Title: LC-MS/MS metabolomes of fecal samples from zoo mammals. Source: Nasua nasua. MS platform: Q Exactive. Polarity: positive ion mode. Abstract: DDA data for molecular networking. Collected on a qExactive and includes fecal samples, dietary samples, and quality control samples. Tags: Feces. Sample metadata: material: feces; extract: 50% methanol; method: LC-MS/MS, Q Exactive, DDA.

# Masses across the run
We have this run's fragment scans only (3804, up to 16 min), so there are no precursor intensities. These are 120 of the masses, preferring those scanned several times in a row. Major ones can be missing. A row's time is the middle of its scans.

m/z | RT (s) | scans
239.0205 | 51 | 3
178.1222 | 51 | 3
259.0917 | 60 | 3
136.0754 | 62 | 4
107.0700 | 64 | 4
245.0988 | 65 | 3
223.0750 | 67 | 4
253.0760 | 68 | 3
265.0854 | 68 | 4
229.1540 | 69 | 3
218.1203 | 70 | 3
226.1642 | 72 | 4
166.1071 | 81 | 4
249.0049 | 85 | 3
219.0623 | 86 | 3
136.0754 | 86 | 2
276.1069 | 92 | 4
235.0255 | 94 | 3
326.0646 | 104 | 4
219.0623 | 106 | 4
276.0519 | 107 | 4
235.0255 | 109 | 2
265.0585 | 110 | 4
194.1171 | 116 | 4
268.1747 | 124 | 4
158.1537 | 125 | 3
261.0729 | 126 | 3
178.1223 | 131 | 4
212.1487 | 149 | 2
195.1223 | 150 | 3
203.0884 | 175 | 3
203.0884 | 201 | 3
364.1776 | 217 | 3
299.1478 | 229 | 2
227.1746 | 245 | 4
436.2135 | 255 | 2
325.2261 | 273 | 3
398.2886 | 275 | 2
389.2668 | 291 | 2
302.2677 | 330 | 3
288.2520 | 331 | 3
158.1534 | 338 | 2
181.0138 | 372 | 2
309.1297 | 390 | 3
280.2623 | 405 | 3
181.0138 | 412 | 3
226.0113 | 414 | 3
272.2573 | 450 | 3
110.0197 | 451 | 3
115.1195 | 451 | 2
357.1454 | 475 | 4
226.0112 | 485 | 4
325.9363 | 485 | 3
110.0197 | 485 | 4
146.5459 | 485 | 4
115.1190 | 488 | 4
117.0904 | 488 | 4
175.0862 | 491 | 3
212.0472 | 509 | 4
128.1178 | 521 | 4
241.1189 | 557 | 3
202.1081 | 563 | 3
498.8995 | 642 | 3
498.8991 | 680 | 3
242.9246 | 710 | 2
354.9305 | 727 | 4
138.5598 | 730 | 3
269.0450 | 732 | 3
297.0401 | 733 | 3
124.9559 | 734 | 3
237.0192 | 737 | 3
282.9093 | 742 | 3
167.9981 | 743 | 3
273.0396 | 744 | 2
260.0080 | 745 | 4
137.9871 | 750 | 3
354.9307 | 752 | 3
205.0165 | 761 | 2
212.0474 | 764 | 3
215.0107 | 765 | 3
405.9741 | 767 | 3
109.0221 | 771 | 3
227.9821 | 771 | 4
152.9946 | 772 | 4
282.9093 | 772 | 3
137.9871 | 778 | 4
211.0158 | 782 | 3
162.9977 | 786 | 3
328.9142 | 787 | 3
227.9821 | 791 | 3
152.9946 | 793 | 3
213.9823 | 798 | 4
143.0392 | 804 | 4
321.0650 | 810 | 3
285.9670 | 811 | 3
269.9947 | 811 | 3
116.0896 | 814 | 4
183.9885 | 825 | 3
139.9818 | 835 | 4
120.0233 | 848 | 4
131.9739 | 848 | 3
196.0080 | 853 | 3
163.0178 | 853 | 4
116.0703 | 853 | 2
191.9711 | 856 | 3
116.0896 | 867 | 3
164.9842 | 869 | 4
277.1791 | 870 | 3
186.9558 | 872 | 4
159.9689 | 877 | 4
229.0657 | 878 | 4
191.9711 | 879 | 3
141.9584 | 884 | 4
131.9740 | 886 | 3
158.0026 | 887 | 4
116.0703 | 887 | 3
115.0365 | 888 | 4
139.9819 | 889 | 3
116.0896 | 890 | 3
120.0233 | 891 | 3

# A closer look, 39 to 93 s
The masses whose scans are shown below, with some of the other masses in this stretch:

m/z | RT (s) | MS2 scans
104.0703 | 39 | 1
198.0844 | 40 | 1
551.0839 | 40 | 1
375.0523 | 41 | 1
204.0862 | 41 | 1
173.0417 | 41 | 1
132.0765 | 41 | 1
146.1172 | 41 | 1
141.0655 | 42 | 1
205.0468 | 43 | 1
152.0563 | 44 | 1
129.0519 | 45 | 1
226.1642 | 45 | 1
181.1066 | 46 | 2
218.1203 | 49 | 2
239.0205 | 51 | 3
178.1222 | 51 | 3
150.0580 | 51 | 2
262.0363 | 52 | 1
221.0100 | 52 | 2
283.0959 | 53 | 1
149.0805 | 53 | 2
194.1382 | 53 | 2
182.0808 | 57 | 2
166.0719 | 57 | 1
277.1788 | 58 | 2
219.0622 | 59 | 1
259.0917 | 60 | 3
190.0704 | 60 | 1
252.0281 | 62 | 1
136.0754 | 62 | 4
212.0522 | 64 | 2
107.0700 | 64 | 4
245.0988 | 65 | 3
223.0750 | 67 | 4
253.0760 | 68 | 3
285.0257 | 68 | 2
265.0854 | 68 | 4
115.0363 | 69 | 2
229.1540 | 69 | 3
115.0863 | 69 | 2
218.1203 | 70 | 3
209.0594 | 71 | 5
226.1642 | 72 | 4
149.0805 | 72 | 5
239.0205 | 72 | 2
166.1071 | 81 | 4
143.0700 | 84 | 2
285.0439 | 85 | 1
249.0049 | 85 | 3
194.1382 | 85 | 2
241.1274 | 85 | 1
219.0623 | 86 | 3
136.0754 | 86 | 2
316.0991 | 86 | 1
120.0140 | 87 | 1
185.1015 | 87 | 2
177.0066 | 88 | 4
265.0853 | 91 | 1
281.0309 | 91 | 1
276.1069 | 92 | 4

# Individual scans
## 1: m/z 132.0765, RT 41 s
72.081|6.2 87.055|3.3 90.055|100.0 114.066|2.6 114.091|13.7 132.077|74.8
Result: [M+H]+ of C4H9N3O2, probably Creatine, CN(CC(=O)O)C(=N)N. Likely class: Carboxylic acids and derivatives.
Peaks:
90.055 = C3H8NO2+
132.077 = C4H10N3O2+ (precursor)
Ranked candidates for C4H9N3O2 [M+H]+:
Creatine, CN(CC(=O)O)C(=N)N, p=83%
none of these, p=17%

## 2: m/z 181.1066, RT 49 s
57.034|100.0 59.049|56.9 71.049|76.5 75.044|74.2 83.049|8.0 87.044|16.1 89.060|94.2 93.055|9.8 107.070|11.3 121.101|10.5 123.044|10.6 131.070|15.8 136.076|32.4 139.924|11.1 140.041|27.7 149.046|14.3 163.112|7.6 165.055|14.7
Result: Likely formula C7H16O5 ([M+H]+, ion C7H17O5+).
Peaks:
57.034 = C3H5O+
59.049 = C3H7O+
71.049 = C4H7O+
75.044 = C3H7O2+
83.049 = C5H7O+
87.044 = C4H7O2+
89.060 = C4H9O2+
93.055 = C3H9O3+
107.070 = C4H11O3+
131.070 = C6H11O3+
Ranked candidates for C7H16O5 [M+H]+:
3-(2-hydroxy-3-methoxypropoxy)propane-1,2-diol, COCC(O)COCC(O)CO, p=12%
3-[(2S)-3-hydroxy-2-methoxypropoxy]propane-1,2-diol, COC(CO)COCC(O)CO, p=8%
COCC(CO)OC(CO)CO (in silico), p=3%
none of these, p=77%

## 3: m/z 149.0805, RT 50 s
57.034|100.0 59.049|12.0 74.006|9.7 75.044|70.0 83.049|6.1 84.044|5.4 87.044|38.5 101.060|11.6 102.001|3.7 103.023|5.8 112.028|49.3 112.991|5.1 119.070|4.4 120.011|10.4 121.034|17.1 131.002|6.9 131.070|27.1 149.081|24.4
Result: The ion is C6H13O4+.
Peaks:
57.034 = C3H5O+
59.049 = C3H7O+
75.044 = C3H7O2+
83.049 = C5H7O+
87.044 = C4H7O2+
101.060 = C5H9O2+
119.070 = C5H11O3+
131.070 = C6H11O3+
149.081 = C6H13O4+ (precursor)

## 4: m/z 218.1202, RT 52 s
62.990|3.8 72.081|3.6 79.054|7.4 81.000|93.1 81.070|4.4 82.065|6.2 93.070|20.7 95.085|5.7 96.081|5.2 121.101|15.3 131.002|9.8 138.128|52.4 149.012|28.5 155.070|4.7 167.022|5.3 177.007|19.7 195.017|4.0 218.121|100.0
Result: Likely formula C10H19NO2S ([M+H]+, ion C10H20NO2S+). Likely class: Sulfonyls.
Peaks:
62.990 = CH3OS+
79.054 = C6H7+
81.000 = CH5O2S+
81.070 = C6H9+
82.065 = C5H8N+
93.070 = C7H9+
95.085 = C7H11+
96.081 = C6H10N+
121.101 = C9H13+
138.128 = C9H16N+
218.121 = C10H20NO2S+ (precursor)
Ranked candidates for C10H19NO2S [M+H]+:
9-methylsulfonylnonanenitrile, CS(=O)(=O)CCCCCCCCC#N, p=46%
none of these, p=54%

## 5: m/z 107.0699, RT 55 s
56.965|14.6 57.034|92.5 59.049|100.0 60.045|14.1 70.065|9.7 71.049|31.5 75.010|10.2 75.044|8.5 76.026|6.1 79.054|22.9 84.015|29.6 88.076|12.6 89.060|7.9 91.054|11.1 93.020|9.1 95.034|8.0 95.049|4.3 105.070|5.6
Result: Likely formula C4H10O3 ([M+H]+, ion C4H11O3+). Likely class: Organooxygen compounds.
Peaks:
57.034 = C3H5O+
59.049 = C3H7O+
71.049 = C4H7O+
75.044 = C3H7O2+
89.060 = C4H9O2+
Ranked candidates for C4H10O3 [M+H]+:
1-Deoxy-threitol, CC(O)C(O)CO, p=44%
1,2,4-Butanetriol, OCCC(O)CO, p=7%
2-(hydroxymethyl)propane-1,3-diol, OCC(CO)CO, p=3%
none of these, p=46%

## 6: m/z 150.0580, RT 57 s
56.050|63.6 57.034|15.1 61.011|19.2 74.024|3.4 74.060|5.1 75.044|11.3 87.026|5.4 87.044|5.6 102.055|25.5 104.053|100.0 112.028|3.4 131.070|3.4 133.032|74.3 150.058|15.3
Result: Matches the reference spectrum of Methionine. Formula C5H11NO2S, ion [M+H]+, structure CSCCC(N)C(=O)O. Class: Organic acids and derivatives > Carboxylic acids and derivatives.
Peaks:
56.050 = C3H6N+
61.011 = C2H5S+
74.024 = C2H4NO2+
74.060 = C3H8NO+
87.026 = C4H7S+
102.055 = C4H8NO2+
104.053 = C4H10NS+
133.032 = C5H9O2S+
150.058 = C5H12NO2S+ (precursor)

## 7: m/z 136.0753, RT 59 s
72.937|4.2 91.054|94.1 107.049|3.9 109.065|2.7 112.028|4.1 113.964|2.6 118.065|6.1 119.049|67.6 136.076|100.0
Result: The ion is C8H10NO+. May be an in-source fragment.
Peaks:
91.054 = C7H7+
107.049 = C7H7O+
118.065 = C8H8N+
119.049 = C8H7O+
136.076 = C8H10NO+ (precursor)

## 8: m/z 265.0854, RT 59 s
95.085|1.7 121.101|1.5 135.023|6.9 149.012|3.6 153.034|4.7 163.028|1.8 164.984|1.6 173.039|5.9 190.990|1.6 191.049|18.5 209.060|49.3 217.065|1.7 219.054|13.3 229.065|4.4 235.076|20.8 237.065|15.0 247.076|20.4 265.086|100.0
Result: Precursor ion composition C17H13O3+; no structure assigned.
Peaks:
209.060 = C14H9O2+
229.065 = C17H9O+
235.076 = C16H11O2+
247.076 = C17H11O2+
265.086 = C17H13O3+ (precursor)

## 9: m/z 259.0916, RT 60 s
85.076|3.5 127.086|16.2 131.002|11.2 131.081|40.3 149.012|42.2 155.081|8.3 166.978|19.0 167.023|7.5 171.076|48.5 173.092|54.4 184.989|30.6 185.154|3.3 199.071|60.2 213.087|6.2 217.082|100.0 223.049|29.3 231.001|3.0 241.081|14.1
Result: Likely formula C10H14N2O6 ([M+H]+, ion C10H15N2O6+). Likely class: Carboxylic acids and derivatives.
Peaks:
127.086 = C6H11N2O+
131.081 = C5H11N2O2+
155.081 = C7H11N2O2+
171.076 = C7H11N2O3+
173.092 = C7H13N2O3+
199.071 = C8H11N2O4+
213.087 = C9H13N2O4+
217.082 = C8H13N2O5+
241.081 = C10H13N2O5+

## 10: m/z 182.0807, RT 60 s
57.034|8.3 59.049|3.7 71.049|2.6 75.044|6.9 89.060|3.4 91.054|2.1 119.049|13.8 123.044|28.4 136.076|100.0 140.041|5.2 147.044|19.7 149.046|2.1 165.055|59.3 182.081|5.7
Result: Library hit: Tyrosine; C9H11NO3; [M+H]+; NC(Cc1ccc(O)cc1)C(=O)O. (Organic acids and derivatives > Carboxylic acids and derivatives).
Peaks:
91.054 = C7H7+
119.049 = C8H7O+
123.044 = C7H7O2+
136.076 = C8H10NO+
147.044 = C9H7O2+
165.055 = C9H9O3+
182.081 = C9H12NO3+ (precursor)

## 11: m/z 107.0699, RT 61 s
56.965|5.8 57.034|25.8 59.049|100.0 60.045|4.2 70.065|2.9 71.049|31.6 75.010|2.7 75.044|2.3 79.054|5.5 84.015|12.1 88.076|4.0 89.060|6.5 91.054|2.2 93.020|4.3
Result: Likely formula C4H10O3 ([M+H]+, ion C4H11O3+). Likely class: Organooxygen compounds.
Peaks:
57.034 = C3H5O+
59.049 = C3H7O+
71.049 = C4H7O+
89.060 = C4H9O2+
Ranked candidates for C4H10O3 [M+H]+:
1-Deoxy-threitol, CC(O)C(O)CO, p=44%
1,2,4-Butanetriol, OCCC(O)CO, p=7%
2-(hydroxymethyl)propane-1,3-diol, OCC(CO)CO, p=3%
none of these, p=46%

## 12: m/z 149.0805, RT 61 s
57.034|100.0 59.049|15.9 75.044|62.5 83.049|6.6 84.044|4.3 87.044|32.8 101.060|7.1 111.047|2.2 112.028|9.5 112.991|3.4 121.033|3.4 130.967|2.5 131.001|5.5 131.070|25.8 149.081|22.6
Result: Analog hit: Ethylene glycol diglycidyl ether | C(COCC1CO1)OCC1CO1 | [M+H]+ | delta -26.0157 | -C2H2. 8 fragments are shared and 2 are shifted. Formula C6H12O4, [M+H]+. The link is tentative.
Peaks:
57.034 = C3H5O+
59.049 = C3H7O+
75.044 = C3H7O2+
83.049 = C5H7O+
87.044 = C4H7O2+
101.060 = C5H9O2+
131.070 = C6H11O3+
149.081 = C6H13O4+ (precursor)

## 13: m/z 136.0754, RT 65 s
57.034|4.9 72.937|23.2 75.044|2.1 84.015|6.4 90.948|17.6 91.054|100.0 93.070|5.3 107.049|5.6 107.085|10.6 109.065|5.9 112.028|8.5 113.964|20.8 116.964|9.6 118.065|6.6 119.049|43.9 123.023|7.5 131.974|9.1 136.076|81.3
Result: The ion is C8H10NO+.
Peaks:
57.034 = C3H5O+
91.054 = C7H7+
93.070 = C7H9+
107.049 = C7H7O+
109.065 = C7H9O+
118.065 = C8H8N+
119.049 = C8H7O+
136.076 = C8H10NO+ (precursor)

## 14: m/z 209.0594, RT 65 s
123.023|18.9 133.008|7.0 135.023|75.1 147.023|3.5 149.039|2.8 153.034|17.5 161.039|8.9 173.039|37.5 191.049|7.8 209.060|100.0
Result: Formula only (level 4): ion C14H9O2+; adduct uncertain.

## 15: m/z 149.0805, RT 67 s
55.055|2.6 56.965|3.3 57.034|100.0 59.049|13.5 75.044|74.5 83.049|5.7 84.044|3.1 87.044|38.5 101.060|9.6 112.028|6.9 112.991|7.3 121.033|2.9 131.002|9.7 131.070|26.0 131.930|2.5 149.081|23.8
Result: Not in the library, but it fragments like Ethylene glycol diglycidyl ether (C(COCC1CO1)OCC1CO1) offset by -26.0157 = -C2H2. (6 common, 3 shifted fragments) Likely C6H12O4, observed as [M+H]+. The scaffold is a hypothesis.
Peaks:
55.055 = C4H7+
57.034 = C3H5O+
59.049 = C3H7O+
75.044 = C3H7O2+
83.049 = C5H7O+
87.044 = C4H7O2+
101.060 = C5H9O2+
131.070 = C6H11O3+
149.081 = C6H13O4+ (precursor)

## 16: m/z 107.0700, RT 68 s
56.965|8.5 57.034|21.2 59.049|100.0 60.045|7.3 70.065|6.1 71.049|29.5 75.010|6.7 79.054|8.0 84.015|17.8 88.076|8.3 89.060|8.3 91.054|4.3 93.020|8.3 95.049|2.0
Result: Likely formula C4H10O3 ([M+H]+, ion C4H11O3+). Likely class: Organooxygen compounds.
Peaks:
57.034 = C3H5O+
59.049 = C3H7O+
71.049 = C4H7O+
89.060 = C4H9O2+
Ranked candidates for C4H10O3 [M+H]+:
1-Deoxy-threitol, CC(O)C(O)CO, p=44%
1,2,4-Butanetriol, OCCC(O)CO, p=7%
2-(hydroxymethyl)propane-1,3-diol, OCC(CO)CO, p=3%
none of these, p=46%

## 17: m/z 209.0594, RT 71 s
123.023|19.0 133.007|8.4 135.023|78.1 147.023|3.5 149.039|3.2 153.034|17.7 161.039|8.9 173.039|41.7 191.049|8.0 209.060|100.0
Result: Formula only (level 4): ion C14H9O2+; adduct uncertain.

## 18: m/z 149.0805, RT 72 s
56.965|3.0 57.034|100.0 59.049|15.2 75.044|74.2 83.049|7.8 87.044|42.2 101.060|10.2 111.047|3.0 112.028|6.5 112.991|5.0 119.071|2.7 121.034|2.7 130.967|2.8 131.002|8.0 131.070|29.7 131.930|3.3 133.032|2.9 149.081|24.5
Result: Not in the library, but it fragments like Ethylene glycol diglycidyl ether (C(COCC1CO1)OCC1CO1) offset by -26.0157 = -C2H2. (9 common, 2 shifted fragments) Formula C6H12O4, [M+H]+. The formula is firmer than the structure.
Peaks:
57.034 = C3H5O+
59.049 = C3H7O+
75.044 = C3H7O2+
83.049 = C5H7O+
87.044 = C4H7O2+
101.060 = C5H9O2+
119.071 = C5H11O3+
131.070 = C6H11O3+
149.081 = C6H13O4+ (precursor)

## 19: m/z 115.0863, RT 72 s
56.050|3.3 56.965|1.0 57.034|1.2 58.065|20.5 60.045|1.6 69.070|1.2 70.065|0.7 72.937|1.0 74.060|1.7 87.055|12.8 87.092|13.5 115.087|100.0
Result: Likely formula C5H10N2O ([M+H]+, ion C5H11N2O+).
Peaks:
56.050 = C3H6N+
57.034 = C3H5O+
58.065 = C3H8N+
60.045 = C2H6NO+
74.060 = C3H8NO+
87.055 = C3H7N2O+
87.092 = C4H11N2+
115.087 = C5H11N2O+ (precursor)
Ranked candidates for C5H10N2O [M+H]+:
1,3-Dimethyl-2-imidazolidinone, CN1CCN(C)C1=O, p=39%
1-methylpiperazin-2-one, CN1CCNCC1=O, p=4%
none of these, p=57%

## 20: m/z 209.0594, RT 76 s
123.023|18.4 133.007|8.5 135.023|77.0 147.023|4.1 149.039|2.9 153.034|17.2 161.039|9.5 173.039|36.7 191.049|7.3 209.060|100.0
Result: Level 4: C14H9O2+.

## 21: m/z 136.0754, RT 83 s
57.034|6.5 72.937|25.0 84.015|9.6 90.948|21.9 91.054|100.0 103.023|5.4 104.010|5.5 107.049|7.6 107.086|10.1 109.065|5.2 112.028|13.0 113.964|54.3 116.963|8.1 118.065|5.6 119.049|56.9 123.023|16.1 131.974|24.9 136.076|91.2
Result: The ion is C8H10NO+.

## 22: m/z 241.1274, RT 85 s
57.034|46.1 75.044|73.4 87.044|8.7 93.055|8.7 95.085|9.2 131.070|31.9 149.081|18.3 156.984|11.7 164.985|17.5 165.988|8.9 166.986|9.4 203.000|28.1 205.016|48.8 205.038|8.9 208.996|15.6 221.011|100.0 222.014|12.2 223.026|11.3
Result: Likely formula C9H20O7 ([M+H]+, ion C9H21O7+).

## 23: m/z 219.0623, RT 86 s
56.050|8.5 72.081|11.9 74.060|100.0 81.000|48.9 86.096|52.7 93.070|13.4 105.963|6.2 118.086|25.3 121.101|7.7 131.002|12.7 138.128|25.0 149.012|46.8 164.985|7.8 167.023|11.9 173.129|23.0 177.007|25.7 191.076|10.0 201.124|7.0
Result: By mass alone: 93.070 C7H9+, 86.096 C5H12N+, 74.060 C3H8NO+, 72.081 C4H10N+, 56.050 C3H6N+. Commonly read as 86.096 (leucine or isoleucine immonium), though other structures fit.

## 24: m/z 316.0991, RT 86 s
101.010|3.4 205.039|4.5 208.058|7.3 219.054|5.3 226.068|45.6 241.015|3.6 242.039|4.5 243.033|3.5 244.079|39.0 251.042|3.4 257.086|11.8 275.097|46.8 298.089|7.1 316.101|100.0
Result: [M+Na]+ of C11H19NO8; a weak lead is N-Acetylmuramic Acid, CC(=O)NC1C(O)OC(CO)C(O)C1OC(C)C(=O)O or something close to it. Likely class: Organooxygen compounds.
Peaks:
208.058 = C8H11NNaO4+
226.068 = C8H13NNaO5+
244.079 = C8H15NNaO6+
298.089 = C11H17NNaO7+
316.101 = C11H19NNaO8+ (precursor)
Ranked candidates for C11H19NO8 [M+Na]+:
N-Acetylmuramic Acid, CC(=O)NC1C(O)OC(CO)C(O)C1OC(C)C(=O)O, p=67%
2-Acetamido-4-O-(1-carboxyethyl)-2-deoxyglucose, CC(=O)NC1C(O)OC(CO)C(OC(C)C(=O)O)C1O, p=5%
CC(=O)NC1C(O)OC(CO)C(O)C1OC(=O)C(C)O, p=3%
none of these, p=25%

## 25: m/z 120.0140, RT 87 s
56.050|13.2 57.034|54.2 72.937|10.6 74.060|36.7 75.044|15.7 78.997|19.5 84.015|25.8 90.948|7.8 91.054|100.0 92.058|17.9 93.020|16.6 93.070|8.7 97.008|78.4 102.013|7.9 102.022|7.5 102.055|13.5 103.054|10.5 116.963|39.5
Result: Unknown.

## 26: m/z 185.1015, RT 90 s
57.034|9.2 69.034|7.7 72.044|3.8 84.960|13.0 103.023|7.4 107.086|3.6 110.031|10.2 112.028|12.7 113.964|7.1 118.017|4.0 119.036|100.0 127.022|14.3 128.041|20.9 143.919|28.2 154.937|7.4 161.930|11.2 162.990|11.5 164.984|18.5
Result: Best ion formula, uncertain: C6H17O6+. Another ion of the same compound would help confirm this. Much of the strong signal is not assigned to this ion.

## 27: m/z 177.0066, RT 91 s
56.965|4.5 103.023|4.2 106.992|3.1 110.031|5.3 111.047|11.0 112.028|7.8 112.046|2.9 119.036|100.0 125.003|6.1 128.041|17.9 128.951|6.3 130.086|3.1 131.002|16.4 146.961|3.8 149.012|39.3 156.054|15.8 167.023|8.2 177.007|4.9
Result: Reads as metal adduct ion. This scan alone may not settle the call.

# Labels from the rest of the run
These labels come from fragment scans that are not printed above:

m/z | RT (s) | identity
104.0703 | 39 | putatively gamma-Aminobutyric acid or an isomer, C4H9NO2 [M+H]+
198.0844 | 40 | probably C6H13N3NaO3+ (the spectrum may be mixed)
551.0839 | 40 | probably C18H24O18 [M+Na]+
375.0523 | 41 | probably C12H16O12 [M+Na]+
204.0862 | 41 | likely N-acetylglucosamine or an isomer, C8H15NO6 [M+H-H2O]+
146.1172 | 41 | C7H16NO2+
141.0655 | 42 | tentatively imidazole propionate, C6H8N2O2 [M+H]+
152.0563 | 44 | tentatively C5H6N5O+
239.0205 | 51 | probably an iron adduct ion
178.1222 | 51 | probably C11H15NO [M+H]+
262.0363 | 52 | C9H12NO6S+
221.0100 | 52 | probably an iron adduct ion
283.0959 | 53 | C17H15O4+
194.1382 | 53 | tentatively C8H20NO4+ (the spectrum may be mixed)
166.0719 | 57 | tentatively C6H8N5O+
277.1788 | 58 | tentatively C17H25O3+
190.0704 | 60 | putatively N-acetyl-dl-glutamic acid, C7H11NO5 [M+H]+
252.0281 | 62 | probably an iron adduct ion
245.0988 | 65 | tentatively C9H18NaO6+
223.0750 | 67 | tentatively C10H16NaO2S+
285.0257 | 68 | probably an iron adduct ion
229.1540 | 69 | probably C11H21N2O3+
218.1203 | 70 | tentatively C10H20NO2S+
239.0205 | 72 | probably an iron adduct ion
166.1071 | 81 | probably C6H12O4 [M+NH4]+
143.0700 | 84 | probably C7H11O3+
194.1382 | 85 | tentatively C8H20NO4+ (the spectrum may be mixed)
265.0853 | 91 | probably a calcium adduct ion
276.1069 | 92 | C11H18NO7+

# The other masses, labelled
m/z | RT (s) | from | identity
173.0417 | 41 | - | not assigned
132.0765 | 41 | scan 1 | likely Creatine, C4H9N3O2 [M+H]+
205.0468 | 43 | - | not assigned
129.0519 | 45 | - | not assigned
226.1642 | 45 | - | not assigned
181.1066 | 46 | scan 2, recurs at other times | probably C7H16O5 [M+H]+ (perhaps background, or a peak's tail)
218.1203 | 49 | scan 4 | probably C10H19NO2S [M+H]+
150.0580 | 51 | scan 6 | putatively Methionine, C5H11NO2S [M+H]+
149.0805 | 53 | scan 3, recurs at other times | C6H13O4+ (perhaps background, or a peak's tail)
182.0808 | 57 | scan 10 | putatively Tyrosine, C9H11NO3 [M+H]+
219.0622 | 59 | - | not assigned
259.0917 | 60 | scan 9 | probably C10H14N2O6 [M+H]+
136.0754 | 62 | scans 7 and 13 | C8H10NO+
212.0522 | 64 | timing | probably [M+Na]+ of the molecule that gives 190.0704 (putatively N-acetyl-dl-glutamic acid)
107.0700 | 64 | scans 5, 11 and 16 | probably C4H10O3 [M+H]+
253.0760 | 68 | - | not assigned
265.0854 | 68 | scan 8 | C17H13O3+
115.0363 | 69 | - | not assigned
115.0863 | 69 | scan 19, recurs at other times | probably C5H10N2O [M+H]+ (perhaps background, or a peak's tail)
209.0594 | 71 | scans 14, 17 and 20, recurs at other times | C14H9O2+ (perhaps background, or a peak's tail)
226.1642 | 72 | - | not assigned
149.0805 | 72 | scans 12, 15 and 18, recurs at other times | probably C6H12O4 [M+H]+ (perhaps background, or a peak's tail)
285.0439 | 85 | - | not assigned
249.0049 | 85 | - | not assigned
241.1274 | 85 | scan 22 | probably C9H20O7 [M+H]+
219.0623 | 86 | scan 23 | not assigned
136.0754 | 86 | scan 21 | probably C8H10NO+
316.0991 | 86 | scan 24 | tentatively N-Acetylmuramic Acid or an isomer, C11H19NO8 [M+Na]+
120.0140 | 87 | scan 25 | not assigned
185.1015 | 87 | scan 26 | tentatively C6H17O6+ (the spectrum may be mixed)
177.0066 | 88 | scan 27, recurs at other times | probably a metal adduct ion (perhaps background, or a peak's tail)
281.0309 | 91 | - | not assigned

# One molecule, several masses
- At 60 s, 2 masses probably come from one molecule, putatively N-acetyl-dl-glutamic acid (C7H11NO5): 190.0704 [M+H]+ and 212.0522 [M+Na]+.